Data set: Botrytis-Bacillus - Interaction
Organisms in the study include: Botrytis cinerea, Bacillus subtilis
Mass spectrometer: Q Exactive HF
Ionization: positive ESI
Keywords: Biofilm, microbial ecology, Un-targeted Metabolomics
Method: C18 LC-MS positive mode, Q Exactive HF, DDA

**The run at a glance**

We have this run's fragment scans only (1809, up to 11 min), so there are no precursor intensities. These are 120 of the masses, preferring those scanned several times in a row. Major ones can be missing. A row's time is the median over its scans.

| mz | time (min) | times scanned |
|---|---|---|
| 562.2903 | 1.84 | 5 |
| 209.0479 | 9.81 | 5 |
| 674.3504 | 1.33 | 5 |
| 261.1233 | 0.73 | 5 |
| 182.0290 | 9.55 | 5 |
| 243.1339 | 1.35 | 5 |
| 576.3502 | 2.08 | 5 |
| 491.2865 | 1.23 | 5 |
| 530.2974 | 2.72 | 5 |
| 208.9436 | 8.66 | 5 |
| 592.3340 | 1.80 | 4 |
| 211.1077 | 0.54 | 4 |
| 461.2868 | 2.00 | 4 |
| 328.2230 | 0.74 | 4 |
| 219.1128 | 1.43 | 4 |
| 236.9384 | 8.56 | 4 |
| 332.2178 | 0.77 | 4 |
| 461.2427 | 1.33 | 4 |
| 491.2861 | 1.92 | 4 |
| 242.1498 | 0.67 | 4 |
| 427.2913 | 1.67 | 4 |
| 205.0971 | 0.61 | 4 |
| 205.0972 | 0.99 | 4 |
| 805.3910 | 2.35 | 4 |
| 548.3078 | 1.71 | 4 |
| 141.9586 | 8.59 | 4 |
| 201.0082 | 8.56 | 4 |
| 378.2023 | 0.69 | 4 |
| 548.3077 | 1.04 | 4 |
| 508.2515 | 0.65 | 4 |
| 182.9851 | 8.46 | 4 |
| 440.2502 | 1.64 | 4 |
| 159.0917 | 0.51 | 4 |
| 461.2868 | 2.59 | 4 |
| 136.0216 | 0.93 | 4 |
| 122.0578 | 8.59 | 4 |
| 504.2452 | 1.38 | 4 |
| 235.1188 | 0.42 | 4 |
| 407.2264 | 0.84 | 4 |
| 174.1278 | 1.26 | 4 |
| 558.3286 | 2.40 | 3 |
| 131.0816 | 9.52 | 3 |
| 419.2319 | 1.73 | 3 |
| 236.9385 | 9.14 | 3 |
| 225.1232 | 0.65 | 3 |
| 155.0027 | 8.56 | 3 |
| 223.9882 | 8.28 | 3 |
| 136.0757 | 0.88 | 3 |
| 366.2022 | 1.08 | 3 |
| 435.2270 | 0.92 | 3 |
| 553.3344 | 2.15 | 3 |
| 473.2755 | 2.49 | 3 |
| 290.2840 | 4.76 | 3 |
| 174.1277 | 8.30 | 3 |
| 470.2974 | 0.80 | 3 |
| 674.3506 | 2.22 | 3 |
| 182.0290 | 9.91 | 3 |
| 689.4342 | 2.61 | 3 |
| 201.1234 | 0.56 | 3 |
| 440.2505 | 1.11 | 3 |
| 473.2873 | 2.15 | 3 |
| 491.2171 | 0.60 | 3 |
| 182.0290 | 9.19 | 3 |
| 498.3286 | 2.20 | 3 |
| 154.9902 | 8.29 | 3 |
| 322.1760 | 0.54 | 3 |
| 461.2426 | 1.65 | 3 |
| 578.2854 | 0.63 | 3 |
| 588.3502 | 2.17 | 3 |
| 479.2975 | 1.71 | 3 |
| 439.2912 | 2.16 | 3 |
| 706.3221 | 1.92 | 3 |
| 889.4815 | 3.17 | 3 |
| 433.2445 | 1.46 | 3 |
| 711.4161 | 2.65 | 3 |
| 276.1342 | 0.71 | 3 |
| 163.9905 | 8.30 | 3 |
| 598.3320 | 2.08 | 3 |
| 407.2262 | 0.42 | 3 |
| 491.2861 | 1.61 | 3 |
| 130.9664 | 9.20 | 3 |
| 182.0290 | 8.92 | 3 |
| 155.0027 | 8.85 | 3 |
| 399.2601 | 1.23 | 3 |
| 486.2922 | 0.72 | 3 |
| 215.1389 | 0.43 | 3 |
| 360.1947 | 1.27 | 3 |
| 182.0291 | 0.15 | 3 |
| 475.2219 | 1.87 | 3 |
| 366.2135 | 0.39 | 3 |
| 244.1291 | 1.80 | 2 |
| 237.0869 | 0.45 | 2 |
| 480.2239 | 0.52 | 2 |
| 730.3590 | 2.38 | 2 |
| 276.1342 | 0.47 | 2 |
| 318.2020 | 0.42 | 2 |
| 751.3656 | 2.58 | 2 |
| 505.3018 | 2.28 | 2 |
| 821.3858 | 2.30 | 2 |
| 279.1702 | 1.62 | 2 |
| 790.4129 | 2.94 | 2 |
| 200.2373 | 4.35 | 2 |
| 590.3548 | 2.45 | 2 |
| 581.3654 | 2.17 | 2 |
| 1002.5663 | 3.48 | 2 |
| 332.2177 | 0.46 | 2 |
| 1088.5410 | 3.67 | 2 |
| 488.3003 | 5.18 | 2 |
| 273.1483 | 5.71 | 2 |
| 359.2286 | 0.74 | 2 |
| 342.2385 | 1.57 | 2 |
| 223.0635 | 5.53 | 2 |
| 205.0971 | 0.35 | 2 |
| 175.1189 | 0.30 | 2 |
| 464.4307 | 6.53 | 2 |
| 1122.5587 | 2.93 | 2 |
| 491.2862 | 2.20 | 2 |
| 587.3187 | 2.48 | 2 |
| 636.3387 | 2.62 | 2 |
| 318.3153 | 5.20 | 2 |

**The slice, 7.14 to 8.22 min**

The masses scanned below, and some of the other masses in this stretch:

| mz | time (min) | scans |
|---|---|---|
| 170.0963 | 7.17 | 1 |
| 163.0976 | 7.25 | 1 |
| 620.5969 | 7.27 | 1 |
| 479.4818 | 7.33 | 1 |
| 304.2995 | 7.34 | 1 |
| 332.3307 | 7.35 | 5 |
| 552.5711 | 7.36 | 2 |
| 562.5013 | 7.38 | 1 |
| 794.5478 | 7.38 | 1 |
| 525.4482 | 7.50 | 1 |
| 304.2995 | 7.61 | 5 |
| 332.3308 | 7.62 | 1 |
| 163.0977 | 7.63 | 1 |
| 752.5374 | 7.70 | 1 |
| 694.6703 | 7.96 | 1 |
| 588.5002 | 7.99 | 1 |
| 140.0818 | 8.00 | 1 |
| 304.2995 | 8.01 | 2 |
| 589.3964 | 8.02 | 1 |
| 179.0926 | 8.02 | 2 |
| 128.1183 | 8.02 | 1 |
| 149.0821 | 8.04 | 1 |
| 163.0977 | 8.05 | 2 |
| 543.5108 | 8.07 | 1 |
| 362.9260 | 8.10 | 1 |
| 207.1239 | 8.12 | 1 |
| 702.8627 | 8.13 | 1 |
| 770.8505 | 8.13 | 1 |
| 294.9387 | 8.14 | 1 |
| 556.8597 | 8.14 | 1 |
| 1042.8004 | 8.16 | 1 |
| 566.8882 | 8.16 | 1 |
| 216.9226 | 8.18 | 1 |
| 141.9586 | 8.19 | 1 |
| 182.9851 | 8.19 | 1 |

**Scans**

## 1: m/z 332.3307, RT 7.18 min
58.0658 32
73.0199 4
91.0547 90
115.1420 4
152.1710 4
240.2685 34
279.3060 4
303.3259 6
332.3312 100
Benzyl-dimethyl-tetradecylammonium, CCCCCCCCCCCCCC[N+](C)(C)Cc1ccccc1 or a close isomer (C23H42N, [M]+). Class: Benzene and substituted derivatives.
Assigned peaks:
- 332.3312: precursor
- 279.3060: C20H39+
- 240.2685: C16H34N+
- 91.0547: C7H7+
- 58.0658: C3H8N+

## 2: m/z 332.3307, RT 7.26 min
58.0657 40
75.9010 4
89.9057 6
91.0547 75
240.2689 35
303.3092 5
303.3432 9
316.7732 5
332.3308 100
Benzyl-dimethyl-tetradecylammonium, CCCCCCCCCCCCCC[N+](C)(C)Cc1ccccc1 or a close isomer (C23H42N, [M]+).
Assigned peaks:
- 332.3308: precursor
- 240.2689: C16H34N+
- 91.0547: C7H7+
- 58.0657: C3H8N+

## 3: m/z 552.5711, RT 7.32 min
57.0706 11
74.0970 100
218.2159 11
Ion formula C36H74NO2+; adduct and structure open.
Assigned peaks:
- 57.0706: C4H9+

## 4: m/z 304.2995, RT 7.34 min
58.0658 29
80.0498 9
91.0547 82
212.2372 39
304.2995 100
Benzododecinium, CCCCCCCCCCCC[N+](C)(C)Cc1ccccc1 or a close isomer (C21H38N, [M]+). Class: Benzene and substituted derivatives.
Assigned peaks:
- 304.2995: precursor
- 212.2372: C14H30N+
- 91.0547: C7H7+
- 80.0498: C5H6N+
- 58.0658: C3H8N+

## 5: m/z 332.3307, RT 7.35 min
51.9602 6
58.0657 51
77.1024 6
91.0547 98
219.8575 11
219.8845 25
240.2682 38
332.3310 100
Benzyl-dimethyl-tetradecylammonium, CCCCCCCCCCCCCC[N+](C)(C)Cc1ccccc1 or a close isomer (C23H42N, [M]+). Class: Benzene and substituted derivatives.
Assigned peaks:
- 332.3310: precursor
- 240.2682: C16H34N+
- 91.0547: C7H7+
- 58.0657: C3H8N+

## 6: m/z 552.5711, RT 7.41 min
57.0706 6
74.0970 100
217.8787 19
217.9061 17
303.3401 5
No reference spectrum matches. Formula candidates: C36H74NO2+, score 0.41. By mass alone: 74.0970 C4H12N+.

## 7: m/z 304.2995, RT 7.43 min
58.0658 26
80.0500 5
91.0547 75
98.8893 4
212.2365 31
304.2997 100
Benzododecinium, CCCCCCCCCCCC[N+](C)(C)Cc1ccccc1 or a close isomer (C21H38N, [M]+). Class: Benzene and substituted derivatives.
Assigned peaks:
- 304.2997: precursor
- 91.0547: C7H7+
- 80.0500: C5H6N+
- 58.0658: C3H8N+

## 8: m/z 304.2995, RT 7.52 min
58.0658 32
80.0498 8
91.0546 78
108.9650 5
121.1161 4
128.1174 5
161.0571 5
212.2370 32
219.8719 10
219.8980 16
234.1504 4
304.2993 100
Benzododecinium, CCCCCCCCCCCC[N+](C)(C)Cc1ccccc1 or a close isomer (C21H38N, [M]+).
Assigned peaks:
- 304.2993: precursor
- 212.2370: C14H30N+
- 91.0546: C7H7+
- 80.0498: C5H6N+
- 58.0658: C3H8N+

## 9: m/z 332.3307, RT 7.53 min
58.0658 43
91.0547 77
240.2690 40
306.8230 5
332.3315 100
Benzyl-dimethyl-tetradecylammonium, CCCCCCCCCCCCCC[N+](C)(C)Cc1ccccc1 or a close isomer (C23H42N, [M]+). Class: Benzene and substituted derivatives.
Assigned peaks:
- 332.3315: precursor
- 240.2690: C16H34N+
- 91.0547: C7H7+
- 58.0658: C3H8N+

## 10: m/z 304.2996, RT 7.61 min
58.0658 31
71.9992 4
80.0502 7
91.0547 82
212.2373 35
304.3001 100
Benzododecinium, CCCCCCCCCCCC[N+](C)(C)Cc1ccccc1 or a close isomer (C21H38N, [M]+). Class: Benzene and substituted derivatives.
Assigned peaks:
- 304.3001: precursor
- 212.2373: C14H30N+
- 91.0547: C7H7+
- 80.0502: C5H6N+
- 58.0658: C3H8N+

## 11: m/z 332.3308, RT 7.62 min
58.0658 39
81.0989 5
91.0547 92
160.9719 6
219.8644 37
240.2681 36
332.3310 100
Benzyl-dimethyl-tetradecylammonium, CCCCCCCCCCCCCC[N+](C)(C)Cc1ccccc1 or a close isomer (C23H42N, [M]+). Class: Benzene and substituted derivatives.
Assigned peaks:
- 332.3310: precursor
- 240.2681: C16H34N+
- 91.0547: C7H7+
- 58.0658: C3H8N+

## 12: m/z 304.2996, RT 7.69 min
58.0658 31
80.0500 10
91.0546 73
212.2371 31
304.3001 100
Benzododecinium, CCCCCCCCCCCC[N+](C)(C)Cc1ccccc1 or a close isomer (C21H38N, [M]+). Class: Benzene and substituted derivatives.
Assigned peaks:
- 304.3001: precursor
- 212.2371: C14H30N+
- 91.0546: C7H7+
- 80.0500: C5H6N+
- 58.0658: C3H8N+

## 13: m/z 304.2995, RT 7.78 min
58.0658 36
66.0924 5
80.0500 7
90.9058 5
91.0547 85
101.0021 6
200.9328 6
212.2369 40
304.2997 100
Benzododecinium, CCCCCCCCCCCC[N+](C)(C)Cc1ccccc1 or a close isomer (C21H38N, [M]+). Class: Benzene and substituted derivatives.
Assigned peaks:
- 304.2997: precursor
- 212.2369: C14H30N+
- 91.0547: C7H7+
- 80.0500: C5H6N+
- 58.0658: C3H8N+

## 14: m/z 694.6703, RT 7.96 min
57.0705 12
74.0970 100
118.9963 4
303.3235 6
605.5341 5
Ion formula C44H88NO4+; adduct and structure open.
Assigned peaks:
- 57.0705: C4H9+

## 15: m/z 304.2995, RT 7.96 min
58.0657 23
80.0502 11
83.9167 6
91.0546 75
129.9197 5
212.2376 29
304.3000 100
Benzododecinium, CCCCCCCCCCCC[N+](C)(C)Cc1ccccc1 or a close isomer (C21H38N, [M]+).
Assigned peaks:
- 304.3000: precursor
- 212.2376: C14H30N+
- 91.0546: C7H7+
- 80.0502: C5H6N+
- 58.0657: C3H8N+

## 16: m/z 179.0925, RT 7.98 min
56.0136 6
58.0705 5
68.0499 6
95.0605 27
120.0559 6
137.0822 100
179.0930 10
C8H11N4O+; most likely C8H10N4O as [M+H]+. No structure assigned.
Assigned peaks:
- 179.0930: precursor
- 137.0822: C6H9N4+
- 120.0559: C6H6N3+
- 95.0605: C5H7N2+
- 68.0499: C4H6N+
- 56.0136: C2H2NO+

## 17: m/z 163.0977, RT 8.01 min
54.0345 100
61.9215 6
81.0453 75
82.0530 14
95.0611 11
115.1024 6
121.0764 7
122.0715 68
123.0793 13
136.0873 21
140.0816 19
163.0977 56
Ion formula C8H11N4+; adduct and structure open.
Assigned peaks:
- 163.0977: precursor
- 136.0873: C7H10N3+
- 123.0793: C6H9N3+•
- 122.0715: C6H8N3+
- 121.0764: C7H9N2+
- 95.0611: C5H7N2+
- 81.0453: C4H5N2+
- 54.0345: C3H4N+

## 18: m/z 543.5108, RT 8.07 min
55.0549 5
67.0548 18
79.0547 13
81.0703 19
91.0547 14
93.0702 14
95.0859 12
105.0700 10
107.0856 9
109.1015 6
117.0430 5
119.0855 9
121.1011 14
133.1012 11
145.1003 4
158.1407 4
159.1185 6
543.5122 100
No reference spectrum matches. Formula candidates: C35H68NaO2+, score 0.16; C32H67N2O4+, score 0.08. By mass alone: 158.1407 C6H16N5+, 133.1012 C10H13+, 121.1011 C9H13+, 119.0855 C9H11+, 109.1015 C8H13+, 107.0856 C8H11+, 105.0700 C8H9+, 95.0859 C7H11+, 93.0702 C7H9+, 91.0547 C7H7+, 81.0703 C6H9+, 79.0547 C6H7+, 67.0548 C5H7+. Commonly read as 91.0547 (benzyl or tropylium), though other structures fit.

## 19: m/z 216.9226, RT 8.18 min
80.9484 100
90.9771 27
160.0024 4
Reads as inorganic or metal-containing ion.

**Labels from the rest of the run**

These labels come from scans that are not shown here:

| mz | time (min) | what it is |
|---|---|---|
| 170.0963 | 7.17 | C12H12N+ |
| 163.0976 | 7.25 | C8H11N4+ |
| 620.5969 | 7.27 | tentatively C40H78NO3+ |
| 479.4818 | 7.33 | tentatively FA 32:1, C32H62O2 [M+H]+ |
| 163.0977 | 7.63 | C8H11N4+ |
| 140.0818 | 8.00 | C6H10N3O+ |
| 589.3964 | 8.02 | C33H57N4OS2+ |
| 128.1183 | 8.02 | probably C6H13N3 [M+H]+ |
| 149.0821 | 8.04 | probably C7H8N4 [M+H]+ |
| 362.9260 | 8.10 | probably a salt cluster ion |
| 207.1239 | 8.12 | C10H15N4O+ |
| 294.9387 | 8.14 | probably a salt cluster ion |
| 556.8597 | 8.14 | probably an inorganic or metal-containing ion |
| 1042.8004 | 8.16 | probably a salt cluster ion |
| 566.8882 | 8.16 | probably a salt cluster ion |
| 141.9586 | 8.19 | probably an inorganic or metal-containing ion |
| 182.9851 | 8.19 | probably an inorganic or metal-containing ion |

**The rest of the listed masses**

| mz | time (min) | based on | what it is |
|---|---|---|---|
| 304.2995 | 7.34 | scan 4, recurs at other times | Benzododecinium or an isomer, C21H38N [M]+, usually a lab contaminant (perhaps background, or a peak's tail) |
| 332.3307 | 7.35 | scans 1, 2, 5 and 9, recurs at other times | Benzyl-dimethyl-tetradecylammonium or an isomer, C23H42N [M]+, usually a lab contaminant (perhaps background, or a peak's tail) |
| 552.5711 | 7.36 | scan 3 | C36H74NO2+ |
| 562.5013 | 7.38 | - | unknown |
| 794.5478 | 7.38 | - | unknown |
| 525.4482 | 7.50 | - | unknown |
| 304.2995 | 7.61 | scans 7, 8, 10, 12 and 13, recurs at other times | Benzododecinium or an isomer, C21H38N [M]+, usually a lab contaminant (perhaps background, or a peak's tail) |
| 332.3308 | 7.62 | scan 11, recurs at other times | Benzyl-dimethyl-tetradecylammonium or an isomer, C23H42N [M]+, usually a lab contaminant (perhaps background, or a peak's tail) |
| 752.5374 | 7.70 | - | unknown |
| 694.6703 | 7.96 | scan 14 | C44H88NO4+ |
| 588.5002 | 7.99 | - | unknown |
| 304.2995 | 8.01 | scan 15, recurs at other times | Benzododecinium or an isomer, C21H38N [M]+, usually a lab contaminant (perhaps background, or a peak's tail) |
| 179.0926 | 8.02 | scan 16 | probably C8H10N4O [M+H]+ |
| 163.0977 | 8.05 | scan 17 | C8H11N4+ |
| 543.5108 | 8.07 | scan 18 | unknown |
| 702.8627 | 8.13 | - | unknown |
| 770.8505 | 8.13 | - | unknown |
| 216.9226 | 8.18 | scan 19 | probably an inorganic or metal-containing ion |